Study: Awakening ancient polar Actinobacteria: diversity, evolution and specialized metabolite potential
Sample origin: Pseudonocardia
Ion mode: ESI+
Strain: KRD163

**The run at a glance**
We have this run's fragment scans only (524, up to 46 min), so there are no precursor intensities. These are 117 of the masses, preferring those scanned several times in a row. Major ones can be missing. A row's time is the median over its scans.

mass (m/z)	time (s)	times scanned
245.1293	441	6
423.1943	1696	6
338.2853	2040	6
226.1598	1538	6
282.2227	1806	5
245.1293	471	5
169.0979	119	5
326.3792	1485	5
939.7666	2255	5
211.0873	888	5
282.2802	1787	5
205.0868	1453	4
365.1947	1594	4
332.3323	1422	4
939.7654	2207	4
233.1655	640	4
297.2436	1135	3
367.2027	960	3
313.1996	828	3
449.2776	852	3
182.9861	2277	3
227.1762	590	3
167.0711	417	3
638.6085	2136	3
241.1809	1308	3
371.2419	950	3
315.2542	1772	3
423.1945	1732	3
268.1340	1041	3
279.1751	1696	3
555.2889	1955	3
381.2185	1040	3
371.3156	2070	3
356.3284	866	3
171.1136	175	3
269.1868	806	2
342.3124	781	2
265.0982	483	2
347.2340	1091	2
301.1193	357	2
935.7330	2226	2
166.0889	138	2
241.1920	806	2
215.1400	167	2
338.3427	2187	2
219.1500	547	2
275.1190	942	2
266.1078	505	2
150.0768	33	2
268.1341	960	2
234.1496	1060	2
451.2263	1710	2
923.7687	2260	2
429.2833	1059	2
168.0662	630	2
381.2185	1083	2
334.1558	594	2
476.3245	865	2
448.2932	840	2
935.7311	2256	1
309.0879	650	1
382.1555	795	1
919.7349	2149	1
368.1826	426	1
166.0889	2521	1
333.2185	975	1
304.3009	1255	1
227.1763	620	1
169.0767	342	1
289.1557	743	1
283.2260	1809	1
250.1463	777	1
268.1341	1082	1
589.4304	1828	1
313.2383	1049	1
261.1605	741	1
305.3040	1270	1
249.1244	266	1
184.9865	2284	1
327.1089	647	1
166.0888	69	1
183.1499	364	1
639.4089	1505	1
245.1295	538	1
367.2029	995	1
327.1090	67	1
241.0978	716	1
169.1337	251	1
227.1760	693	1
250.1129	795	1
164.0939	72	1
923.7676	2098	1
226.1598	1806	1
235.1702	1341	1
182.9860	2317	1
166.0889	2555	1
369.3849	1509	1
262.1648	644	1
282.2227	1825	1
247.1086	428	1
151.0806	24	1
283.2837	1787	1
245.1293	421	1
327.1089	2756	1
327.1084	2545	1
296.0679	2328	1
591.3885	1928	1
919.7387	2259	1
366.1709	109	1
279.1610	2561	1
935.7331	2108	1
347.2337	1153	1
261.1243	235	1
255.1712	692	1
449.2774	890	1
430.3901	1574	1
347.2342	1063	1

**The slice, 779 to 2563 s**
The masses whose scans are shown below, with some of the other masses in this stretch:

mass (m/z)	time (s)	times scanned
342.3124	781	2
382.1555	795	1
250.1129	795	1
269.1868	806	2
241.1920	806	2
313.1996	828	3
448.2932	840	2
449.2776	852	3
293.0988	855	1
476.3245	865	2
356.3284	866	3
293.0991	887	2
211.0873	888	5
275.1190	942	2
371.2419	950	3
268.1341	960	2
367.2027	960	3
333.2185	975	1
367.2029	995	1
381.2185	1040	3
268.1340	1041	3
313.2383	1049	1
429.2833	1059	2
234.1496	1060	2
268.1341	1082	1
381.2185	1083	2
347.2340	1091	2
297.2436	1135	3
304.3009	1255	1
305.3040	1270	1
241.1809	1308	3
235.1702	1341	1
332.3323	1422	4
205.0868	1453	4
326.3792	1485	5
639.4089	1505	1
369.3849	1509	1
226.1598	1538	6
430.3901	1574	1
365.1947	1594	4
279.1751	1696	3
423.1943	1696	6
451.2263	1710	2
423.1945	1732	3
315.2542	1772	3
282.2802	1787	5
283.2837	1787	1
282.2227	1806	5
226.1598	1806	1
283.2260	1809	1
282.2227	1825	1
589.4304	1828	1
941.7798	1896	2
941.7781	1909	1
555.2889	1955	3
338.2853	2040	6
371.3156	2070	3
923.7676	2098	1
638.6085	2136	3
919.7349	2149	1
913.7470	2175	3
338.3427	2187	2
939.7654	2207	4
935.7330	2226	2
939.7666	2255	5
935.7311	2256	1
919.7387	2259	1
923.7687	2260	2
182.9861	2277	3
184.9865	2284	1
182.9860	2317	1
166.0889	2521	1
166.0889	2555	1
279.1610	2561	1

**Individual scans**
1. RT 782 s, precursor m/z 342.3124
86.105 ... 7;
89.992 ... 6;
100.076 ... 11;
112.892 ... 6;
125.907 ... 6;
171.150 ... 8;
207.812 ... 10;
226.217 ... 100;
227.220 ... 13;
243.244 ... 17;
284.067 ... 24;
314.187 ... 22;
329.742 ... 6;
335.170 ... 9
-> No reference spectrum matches. Ranked ion formulas (unconfirmed): C19H40N3O2+, score 0.08. Low-mass fragments fit 171.150 C9H19N2O+, 100.076 C5H10NO+.

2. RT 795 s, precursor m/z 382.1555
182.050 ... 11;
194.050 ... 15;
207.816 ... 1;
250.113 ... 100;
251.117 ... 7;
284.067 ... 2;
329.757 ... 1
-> Likely CSc1nc(NCC=C(C)C)c2ncn(C3OC(CO)C(O)C3O)c2n1 (C16H23N5O4S, [M+H]+). Estimated probability 0.74. Likely class: Purine nucleosides.
Ranked candidates for C16H23N5O4S [M+H]+:
  CSc1nc(NCC=C(C)C)c2ncn(C3OC(CO)C(O)C3O)c2n1, p=0.74
  other, p=0.26
Annotated peaks:
  182.050 C6H8N5S+
  194.050 C7H8N5S+
  250.113 C11H16N5S+ (*n1cnc2c(NCC=C(C)C)nc(SC)nc21)

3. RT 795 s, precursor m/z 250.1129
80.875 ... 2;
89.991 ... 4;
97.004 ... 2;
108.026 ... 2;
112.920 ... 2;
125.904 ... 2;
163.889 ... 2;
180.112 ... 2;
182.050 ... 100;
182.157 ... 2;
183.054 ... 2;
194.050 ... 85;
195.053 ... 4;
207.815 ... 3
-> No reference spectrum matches. No confident formula. Neutral losses: C4H8 to 194.050, C5H8 to 182.050.

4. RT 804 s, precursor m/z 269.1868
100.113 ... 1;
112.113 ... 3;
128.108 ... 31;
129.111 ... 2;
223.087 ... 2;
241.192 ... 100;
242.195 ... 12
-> Ion formula probably C14H25N2O3+. Estimated probability 0.68.
Annotated peaks:
  128.108 C7H14NO+
  241.192 C13H25N2O2+

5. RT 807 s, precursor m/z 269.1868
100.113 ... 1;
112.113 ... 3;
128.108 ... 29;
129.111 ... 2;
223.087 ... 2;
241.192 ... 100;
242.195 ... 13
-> Ion formula probably C14H25N2O3+. Estimated probability 0.68.
Annotated peaks:
  128.108 C7H14NO+
  241.192 C13H25N2O2+

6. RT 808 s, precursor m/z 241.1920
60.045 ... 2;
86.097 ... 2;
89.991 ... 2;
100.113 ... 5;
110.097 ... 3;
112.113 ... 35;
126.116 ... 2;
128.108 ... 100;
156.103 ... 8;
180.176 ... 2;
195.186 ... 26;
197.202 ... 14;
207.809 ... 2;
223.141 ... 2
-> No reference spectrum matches. Ranked ion formulas (unconfirmed): C13H25N2O2+, score 0.85. The first would be C13H24N2O2 as [M+H]+. Assuming C13H25N2O2+: assigned ions: 197.202 C12H25N2+, 195.186 C12H23N2+, 156.103 C8H14NO2+, 128.108 C7H14NO+, 112.113 C7H14N+, 100.113 C6H14N+. Neutral losses: CO2 to 197.202, CH2O2 to 195.186.

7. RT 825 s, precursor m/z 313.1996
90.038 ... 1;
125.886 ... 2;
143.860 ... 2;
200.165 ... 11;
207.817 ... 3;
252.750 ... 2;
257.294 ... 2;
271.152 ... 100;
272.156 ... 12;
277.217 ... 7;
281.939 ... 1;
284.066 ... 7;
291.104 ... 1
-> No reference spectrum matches. No confident formula. Neutral losses: C3H6 to 271.152.

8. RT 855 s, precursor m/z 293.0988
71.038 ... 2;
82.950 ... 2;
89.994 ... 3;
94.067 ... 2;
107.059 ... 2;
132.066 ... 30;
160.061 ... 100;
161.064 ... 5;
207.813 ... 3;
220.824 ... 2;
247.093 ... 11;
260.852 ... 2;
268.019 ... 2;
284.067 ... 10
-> Tentatively EDTA, O=C(O)CN(CCN(CC(=O)O)CC(=O)O)CC(=O)O (C10H16N2O8, [M+H]+). This spectrum alone may not be enough to confirm it. Estimated probability 0.50.
Ranked candidates for C10H16N2O8 [M+H]+:
  EDTA, O=C(O)CN(CCN(CC(=O)O)CC(=O)O)CC(=O)O, p=0.50
  O=CC(O)N(CCN(CC(=O)O)CC(=O)O)CC(=O)O, p=0.03
  other, p=0.47
Annotated peaks:
  132.066 C5H10NO3+
  160.061 C6H10NO4+
  247.093 C9H15N2O6+

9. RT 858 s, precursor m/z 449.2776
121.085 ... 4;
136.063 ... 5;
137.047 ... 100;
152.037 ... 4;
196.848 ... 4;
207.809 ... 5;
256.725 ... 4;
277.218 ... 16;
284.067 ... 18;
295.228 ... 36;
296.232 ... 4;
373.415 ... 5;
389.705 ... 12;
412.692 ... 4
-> C23H37N4O5+; most likely C23H36N4O5 as [M+H]+. No structure assigned. Estimated probability 0.72.
Annotated peaks:
  121.085 C5H13O3+
  137.047 C5H5N4O+
  277.218 C18H29O2+
  295.228 C18H31O3+

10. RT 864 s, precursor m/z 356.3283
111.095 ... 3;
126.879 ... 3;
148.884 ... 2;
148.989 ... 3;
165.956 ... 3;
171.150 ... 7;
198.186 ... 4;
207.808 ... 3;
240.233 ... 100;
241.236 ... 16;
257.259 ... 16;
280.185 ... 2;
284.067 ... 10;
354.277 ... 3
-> Ion formula probably C20H42N3O2+. Estimated probability 0.64.
Annotated peaks:
  171.150 C9H19N2O+
  240.233 C15H30NO+
  257.259 C15H33N2O+

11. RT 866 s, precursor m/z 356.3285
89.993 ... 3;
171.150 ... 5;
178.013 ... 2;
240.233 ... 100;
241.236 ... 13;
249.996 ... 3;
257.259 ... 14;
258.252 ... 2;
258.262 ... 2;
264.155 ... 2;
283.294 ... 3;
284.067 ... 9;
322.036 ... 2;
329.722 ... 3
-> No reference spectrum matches. Ranked ion formulas (unconfirmed): C20H42N3O2+, score 0.18. Low-mass fragments fit 171.150 C9H19N2O+.

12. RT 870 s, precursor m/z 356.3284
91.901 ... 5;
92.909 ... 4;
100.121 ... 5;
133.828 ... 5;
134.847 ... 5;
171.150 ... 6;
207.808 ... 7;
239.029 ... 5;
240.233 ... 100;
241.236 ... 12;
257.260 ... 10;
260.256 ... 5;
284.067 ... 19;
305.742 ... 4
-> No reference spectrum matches. Ranked ion formulas (unconfirmed): C20H42N3O2+, score 0.25. Low-mass fragments fit 171.150 C9H19N2O+.

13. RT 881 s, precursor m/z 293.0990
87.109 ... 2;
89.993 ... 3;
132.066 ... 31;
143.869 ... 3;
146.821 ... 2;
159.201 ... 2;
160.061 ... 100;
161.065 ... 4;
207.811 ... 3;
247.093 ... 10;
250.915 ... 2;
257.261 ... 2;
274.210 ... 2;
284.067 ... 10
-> Ion formula probably C10H17N2O8+. This spectrum alone may not be enough to confirm it. Estimated probability 0.66.
Ranked candidates for C10H16N2O8 [M+H]+:
  EDTA, O=C(O)CN(CCN(CC(=O)O)CC(=O)O)CC(=O)O, p=0.48
  other, p=0.52
Annotated peaks:
  132.066 C5H10NO3+
  160.061 C6H10NO4+
  247.093 C9H15N2O6+

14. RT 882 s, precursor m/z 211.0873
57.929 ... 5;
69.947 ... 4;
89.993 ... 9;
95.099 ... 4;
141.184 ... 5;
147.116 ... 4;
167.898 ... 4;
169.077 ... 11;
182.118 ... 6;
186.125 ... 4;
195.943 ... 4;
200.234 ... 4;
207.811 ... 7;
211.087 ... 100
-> Ion formula probably C13H11N2O+. A better scan would help confirm this.

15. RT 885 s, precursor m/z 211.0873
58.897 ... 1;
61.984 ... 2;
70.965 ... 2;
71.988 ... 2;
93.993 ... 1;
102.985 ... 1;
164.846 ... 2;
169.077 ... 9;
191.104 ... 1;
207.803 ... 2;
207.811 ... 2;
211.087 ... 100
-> Ion formula probably C13H11N2O+.

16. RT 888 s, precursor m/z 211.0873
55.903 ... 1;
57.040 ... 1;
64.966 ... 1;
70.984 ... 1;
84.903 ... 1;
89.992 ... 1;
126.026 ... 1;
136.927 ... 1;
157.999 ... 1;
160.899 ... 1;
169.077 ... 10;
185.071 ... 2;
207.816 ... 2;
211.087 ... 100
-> C13H11N2O+; most likely C13H10N2O as [M+H]+. No structure assigned. Estimated probability 0.76.
Ranked candidates for C13H10N2O [M+H]+:
  1-acetyl beta carboline, CC(=O)c1nccc2c1[nH]c1ccccc12, p=0.11
  1-(9H-pyrido[3,4-b]indol-3-yl)ethanone, CC(=O)c1cc2c(cn1)[nH]c1ccccc12, p=0.03
  1-pyrido[4,3-b]indol-5-ylethanone, CC(=O)n1c2ccccc2c2cnccc21, p=0.03
  other, p=0.83
Annotated peaks:
  169.077 C11H9N2+
  185.071 C11H9N2O+
  211.087 precursor

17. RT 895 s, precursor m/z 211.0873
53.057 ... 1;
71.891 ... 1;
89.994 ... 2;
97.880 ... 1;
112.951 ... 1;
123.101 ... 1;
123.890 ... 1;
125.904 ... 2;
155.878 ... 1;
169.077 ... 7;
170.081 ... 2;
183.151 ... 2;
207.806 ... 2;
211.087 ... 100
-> Ion formula probably C13H11N2O+.

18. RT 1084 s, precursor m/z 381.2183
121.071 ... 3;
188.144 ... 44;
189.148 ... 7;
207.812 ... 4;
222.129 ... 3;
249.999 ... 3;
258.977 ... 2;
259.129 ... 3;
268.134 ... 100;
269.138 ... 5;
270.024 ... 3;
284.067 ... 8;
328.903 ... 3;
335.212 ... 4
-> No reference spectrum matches. Ranked ion formulas (unconfirmed): C23H29N2O3+, score 0.80. The first would be C23H28N2O3 as [M+H]+. Assuming C23H29N2O3+: assigned ions: 335.212 C22H27N2O+, 268.134 C17H18NO2+, 188.144 C13H18N+.

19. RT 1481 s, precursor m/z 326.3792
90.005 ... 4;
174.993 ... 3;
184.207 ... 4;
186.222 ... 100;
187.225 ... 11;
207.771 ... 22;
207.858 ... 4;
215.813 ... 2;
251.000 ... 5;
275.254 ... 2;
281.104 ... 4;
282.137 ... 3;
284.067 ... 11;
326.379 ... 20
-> C22H48N+; most likely C22H48N as [M]+. No structure assigned. Estimated probability 0.97. Likely class: Organonitrogen compounds.
Annotated peaks:
  186.222 C12H28N+
  326.379 precursor

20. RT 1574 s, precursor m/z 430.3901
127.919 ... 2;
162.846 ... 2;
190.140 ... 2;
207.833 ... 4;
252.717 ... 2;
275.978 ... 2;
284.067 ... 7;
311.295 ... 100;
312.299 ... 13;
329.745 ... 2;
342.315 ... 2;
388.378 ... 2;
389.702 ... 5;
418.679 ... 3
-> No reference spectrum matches. Ranked ion formulas (unconfirmed): C25H52NO4+, score 0.16.

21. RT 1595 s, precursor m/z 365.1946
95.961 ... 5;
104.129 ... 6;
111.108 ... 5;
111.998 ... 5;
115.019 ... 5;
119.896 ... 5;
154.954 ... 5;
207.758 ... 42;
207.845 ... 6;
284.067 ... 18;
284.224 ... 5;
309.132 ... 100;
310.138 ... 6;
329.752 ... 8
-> C18H30NaO6+; most likely C18H30O6 as [M+Na]+. No structure assigned. A better scan would help confirm this. Estimated probability 0.90.
Ranked candidates for C18H30O6 [M+Na]+:
  tributyl (Z)-prop-1-ene-1,2,3-tricarboxylate, CCCCOC(=O)C=C(CC(=O)OCCCC)C(=O)OCCCC, p=0.26
  tris(2-methylpropyl) (E)-prop-1-ene-1,2,3-tricarboxylate, CC(C)COC(=O)C=C(CC(=O)OCC(C)C)C(=O)OCC(C)C, p=0.06
  tributyl cyclopropane-1,2,3-tricarboxylate, CCCCOC(=O)C1C(C(=O)OCCCC)C1C(=O)OCCCC, p=0.06
  tris(2-methylpropyl) cyclopropane-1,2,3-tricarboxylate, CC(C)COC(=O)C1C(C(=O)OCC(C)C)C1C(=O)OCC(C)C, p=0.03
  other, p=0.59
Annotated peaks:
  309.132 C14H22NaO6+

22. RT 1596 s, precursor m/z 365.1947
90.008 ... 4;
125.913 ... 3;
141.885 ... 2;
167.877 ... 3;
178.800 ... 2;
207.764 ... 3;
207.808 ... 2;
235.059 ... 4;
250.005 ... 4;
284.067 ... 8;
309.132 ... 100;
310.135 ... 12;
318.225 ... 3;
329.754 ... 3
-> Ion formula probably C18H30NaO6+. A better scan would help confirm this. Estimated probability 0.81.
Annotated peaks:
  309.132 C14H22NaO6+

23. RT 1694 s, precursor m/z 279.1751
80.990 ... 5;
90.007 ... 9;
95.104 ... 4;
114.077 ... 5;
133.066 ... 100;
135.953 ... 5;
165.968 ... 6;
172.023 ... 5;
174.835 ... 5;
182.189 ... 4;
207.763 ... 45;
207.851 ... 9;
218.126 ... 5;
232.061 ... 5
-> Ion formula probably C20H23O+. A better scan would help confirm this. Estimated probability 0.78.
Annotated peaks:
  133.066 C9H9O+

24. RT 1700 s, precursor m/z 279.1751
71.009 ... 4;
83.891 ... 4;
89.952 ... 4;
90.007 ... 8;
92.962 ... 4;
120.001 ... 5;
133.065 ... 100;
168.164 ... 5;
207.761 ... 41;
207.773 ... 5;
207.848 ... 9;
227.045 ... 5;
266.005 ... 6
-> Ion formula probably C20H23O+. A better scan would help confirm this. Estimated probability 0.81.
Annotated peaks:
  133.065 C9H9O+

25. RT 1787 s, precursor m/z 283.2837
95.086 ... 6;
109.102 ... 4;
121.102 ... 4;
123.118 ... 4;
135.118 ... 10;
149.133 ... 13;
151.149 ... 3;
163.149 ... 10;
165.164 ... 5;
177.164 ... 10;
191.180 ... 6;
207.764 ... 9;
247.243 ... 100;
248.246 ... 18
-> Ion formula C18H36NO+; adduct and structure open. What was isolated is the M+1 isotope of that ion. Estimated probability 0.97.

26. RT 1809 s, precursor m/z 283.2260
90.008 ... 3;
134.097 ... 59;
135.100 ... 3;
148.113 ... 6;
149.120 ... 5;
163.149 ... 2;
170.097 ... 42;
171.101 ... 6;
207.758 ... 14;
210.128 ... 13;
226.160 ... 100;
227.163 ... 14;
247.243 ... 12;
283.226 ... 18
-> C20H28N+; most likely C20H27N as [M+H]+. No structure assigned. What was isolated is the M+1 isotope of that ion. Estimated probability 0.92.

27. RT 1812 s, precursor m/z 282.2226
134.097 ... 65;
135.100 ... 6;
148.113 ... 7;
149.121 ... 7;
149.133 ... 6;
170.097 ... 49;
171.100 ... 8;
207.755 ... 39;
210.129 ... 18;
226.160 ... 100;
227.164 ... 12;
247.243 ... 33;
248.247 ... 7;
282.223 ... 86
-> C20H28N+; most likely C20H27N as [M+H]+. No structure assigned. A better scan would help confirm this. Estimated probability 0.90.
Ranked candidates for C20H27N [M+H]+:
  N-phenyl-4-(2,4,4-trimethylpentan-2-yl)aniline, CC(C)(C)CC(C)(C)c1ccc(Nc2ccccc2)cc1, p=0.23
  DBDPA, CC(C)(C)c1ccc(Nc2ccc(C(C)(C)C)cc2)cc1, p=0.15
  4-(2-methylheptan-2-yl)-N-phenylaniline, CCCCCC(C)(C)c1ccc(Nc2ccccc2)cc1, p=0.06
  other, p=0.56
Annotated peaks:
  134.097 C9H12N+
  148.113 C10H14N+
  149.133 C11H17+
  170.097 C12H12N+
  210.129 C15H16N+
  226.160 C16H20N+
  282.223 precursor

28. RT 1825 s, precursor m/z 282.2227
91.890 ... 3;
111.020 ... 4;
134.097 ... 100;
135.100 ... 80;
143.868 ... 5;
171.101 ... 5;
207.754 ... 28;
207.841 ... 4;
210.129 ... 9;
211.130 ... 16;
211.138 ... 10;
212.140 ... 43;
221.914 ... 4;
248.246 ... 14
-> C20H28N+; most likely C20H27N as [M+H]+. No structure assigned. Some main peaks are unassigned, so the spectrum may be mixed.

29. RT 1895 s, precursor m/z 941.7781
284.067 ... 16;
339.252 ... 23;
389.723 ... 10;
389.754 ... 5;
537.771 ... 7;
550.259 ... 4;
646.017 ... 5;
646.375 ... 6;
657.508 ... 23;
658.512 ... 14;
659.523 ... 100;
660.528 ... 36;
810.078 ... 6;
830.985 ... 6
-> Ion formula probably C57H106NaO8+.
Annotated peaks:
  339.252 C18H36NaO4+
  657.508 C39H70NaO6+

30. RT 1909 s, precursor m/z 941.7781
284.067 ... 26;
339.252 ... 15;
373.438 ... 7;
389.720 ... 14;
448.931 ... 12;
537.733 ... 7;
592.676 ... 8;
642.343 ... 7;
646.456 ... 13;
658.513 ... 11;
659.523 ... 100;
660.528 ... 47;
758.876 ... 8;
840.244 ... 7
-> Ion formula probably C57H106NaO8+.
Annotated peaks:
  659.523 C39H72NaO6+

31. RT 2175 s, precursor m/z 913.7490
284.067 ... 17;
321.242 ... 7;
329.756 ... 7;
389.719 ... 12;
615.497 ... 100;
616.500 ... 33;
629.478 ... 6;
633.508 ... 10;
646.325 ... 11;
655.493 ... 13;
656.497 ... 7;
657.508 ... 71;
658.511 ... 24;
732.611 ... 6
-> Ion formula probably C55H102NaO8+. Estimated probability 0.61.
Annotated peaks:
  615.497 C37H68NaO5+
  629.478 C37H66NaO6+
  655.493 C39H68NaO6+
  657.508 C39H70NaO6+

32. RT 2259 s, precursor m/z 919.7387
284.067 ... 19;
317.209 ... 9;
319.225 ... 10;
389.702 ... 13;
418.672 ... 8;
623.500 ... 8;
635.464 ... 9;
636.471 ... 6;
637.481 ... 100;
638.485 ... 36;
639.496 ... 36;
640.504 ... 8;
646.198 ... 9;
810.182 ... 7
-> Ion formula probably C57H100NaO7+. Another ion of the same compound would help confirm this. Estimated probability 0.60.
Annotated peaks:
  317.209 C18H30NaO3+
  319.225 C18H32NaO3+
  623.500 C39H68NaO4+
  635.464 C39H64NaO5+
  637.481 C39H66NaO5+
  639.496 C39H68NaO5+

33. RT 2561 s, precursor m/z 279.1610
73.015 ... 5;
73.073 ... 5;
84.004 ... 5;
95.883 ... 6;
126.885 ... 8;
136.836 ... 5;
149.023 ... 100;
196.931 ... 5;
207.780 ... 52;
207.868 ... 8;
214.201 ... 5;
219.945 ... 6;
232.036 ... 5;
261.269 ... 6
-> [M+H]+ of C16H22O4; a weak lead is Dibutyl phthalate, CCCCOC(=O)c1ccccc1C(=O)OCCCC or something close to it. Estimated probability 0.54. Likely class: Benzene and substituted derivatives. A better scan would help confirm this.
Ranked candidates for C16H22O4 [M+H]+:
  Dibutyl phthalate, CCCCOC(=O)c1ccccc1C(=O)OCCCC, p=0.31
  Butyl isobutyl phthalate, CCCCOC(=O)c1ccccc1C(=O)OCC(C)C, p=0.07
  Diisobutyl phthalate, CC(C)COC(=O)c1ccccc1C(=O)OCC(C)C, p=0.05
  Octyl hydrogen phthalate, CCCCCCCCOC(=O)c1ccccc1C(=O)O, p=0.04
  other, p=0.53
Annotated peaks:
  149.023 C8H5O3+

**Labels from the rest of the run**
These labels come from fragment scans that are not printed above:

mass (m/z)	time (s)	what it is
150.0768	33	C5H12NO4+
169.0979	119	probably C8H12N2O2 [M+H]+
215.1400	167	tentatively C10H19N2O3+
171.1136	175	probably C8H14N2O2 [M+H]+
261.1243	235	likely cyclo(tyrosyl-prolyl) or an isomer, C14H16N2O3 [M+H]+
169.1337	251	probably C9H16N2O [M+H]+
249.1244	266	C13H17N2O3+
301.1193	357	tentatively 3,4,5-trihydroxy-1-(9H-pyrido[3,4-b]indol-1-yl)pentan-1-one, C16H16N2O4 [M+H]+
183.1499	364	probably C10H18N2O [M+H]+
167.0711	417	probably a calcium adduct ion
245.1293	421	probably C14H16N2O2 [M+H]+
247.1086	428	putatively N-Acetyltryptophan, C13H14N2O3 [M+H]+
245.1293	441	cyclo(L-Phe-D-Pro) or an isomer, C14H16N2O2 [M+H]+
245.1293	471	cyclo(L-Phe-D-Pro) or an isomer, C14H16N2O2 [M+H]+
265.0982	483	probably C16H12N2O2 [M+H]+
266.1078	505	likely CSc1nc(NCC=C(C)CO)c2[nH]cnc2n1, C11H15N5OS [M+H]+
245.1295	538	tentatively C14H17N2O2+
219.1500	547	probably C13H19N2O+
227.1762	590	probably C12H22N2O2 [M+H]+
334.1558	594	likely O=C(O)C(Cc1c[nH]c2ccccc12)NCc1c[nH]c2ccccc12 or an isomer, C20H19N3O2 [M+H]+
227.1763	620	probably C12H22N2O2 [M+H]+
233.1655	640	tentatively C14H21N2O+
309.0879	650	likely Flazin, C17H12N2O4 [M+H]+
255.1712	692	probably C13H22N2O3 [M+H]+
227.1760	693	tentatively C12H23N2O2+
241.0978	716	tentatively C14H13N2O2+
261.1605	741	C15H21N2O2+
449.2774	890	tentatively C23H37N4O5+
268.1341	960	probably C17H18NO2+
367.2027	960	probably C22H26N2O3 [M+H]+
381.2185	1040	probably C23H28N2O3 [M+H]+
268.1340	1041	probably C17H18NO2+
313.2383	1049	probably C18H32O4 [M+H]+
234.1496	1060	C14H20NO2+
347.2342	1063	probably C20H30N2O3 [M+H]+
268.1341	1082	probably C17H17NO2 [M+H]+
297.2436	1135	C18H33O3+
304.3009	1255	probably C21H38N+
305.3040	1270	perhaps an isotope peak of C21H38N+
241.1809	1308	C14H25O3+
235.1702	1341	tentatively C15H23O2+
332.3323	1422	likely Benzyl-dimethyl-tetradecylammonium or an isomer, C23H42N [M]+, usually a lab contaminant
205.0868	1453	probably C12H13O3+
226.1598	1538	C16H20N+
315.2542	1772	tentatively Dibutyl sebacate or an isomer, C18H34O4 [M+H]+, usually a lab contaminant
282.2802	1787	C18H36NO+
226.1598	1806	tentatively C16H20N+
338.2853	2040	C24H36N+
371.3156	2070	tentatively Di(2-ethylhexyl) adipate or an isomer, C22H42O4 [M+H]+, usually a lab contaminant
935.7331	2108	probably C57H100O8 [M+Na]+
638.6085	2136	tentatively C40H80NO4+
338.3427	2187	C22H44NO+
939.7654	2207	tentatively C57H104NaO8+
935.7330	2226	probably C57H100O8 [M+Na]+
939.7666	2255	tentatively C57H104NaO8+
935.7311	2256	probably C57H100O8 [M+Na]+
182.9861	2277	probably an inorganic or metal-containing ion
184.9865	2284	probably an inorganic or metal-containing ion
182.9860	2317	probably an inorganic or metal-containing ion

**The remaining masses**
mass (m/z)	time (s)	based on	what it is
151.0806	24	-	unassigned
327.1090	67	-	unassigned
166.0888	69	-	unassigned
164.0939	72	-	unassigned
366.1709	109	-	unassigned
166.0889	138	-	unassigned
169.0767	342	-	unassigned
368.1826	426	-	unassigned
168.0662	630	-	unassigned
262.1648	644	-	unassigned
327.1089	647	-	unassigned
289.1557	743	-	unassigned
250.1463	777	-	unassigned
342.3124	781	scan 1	unassigned
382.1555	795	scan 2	likely CSc1nc(NCC=C(C)C)c2ncn(C3OC(CO)C(O)C3O)c2n1, C16H23N5O4S [M+H]+
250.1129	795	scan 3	unassigned
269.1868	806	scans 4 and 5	tentatively C14H25N2O3+
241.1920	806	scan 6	unassigned
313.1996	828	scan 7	unassigned
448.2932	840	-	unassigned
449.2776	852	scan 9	probably C23H36N4O5 [M+H]+
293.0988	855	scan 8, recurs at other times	tentatively EDTA, C10H16N2O8 [M+H]+, usually a lab contaminant (perhaps background, or a peak's tail)
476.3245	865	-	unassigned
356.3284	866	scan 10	tentatively C20H42N3O2+
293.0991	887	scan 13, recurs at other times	tentatively C10H17N2O8+ (perhaps background, or a peak's tail)
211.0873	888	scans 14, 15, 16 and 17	probably C13H10N2O [M+H]+
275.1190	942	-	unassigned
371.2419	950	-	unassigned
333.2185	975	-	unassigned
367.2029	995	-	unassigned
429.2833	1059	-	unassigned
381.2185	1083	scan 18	unassigned
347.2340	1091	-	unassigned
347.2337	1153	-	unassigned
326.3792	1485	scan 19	probably C22H48N [M]+
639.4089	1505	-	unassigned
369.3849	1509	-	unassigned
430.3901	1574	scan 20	unassigned
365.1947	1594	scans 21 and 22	probably C18H30O6 [M+Na]+
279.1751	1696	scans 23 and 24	tentatively C20H23O+
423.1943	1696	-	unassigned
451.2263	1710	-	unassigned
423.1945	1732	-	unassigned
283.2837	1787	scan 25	perhaps an isotope peak of C18H36NO+
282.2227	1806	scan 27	probably C20H27N [M+H]+
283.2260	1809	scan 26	perhaps an isotope peak of C20H28N+
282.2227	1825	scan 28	probably C20H27N [M+H]+ (the spectrum may be mixed)
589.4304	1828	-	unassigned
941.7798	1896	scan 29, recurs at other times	tentatively C57H106NaO8+ (perhaps background, or a peak's tail)
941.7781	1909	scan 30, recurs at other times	tentatively C57H106NaO8+ (perhaps background, or a peak's tail)
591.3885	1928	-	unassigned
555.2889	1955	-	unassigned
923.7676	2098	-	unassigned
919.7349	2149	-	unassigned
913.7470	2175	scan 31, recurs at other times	tentatively C55H102NaO8+ (perhaps background, or a peak's tail)
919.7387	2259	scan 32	tentatively C57H100NaO7+
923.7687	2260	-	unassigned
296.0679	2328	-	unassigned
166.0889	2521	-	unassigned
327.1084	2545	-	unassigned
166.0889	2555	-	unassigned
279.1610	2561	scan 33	tentatively Dibutyl phthalate or an isomer, C16H22O4 [M+H]+, usually a lab contaminant
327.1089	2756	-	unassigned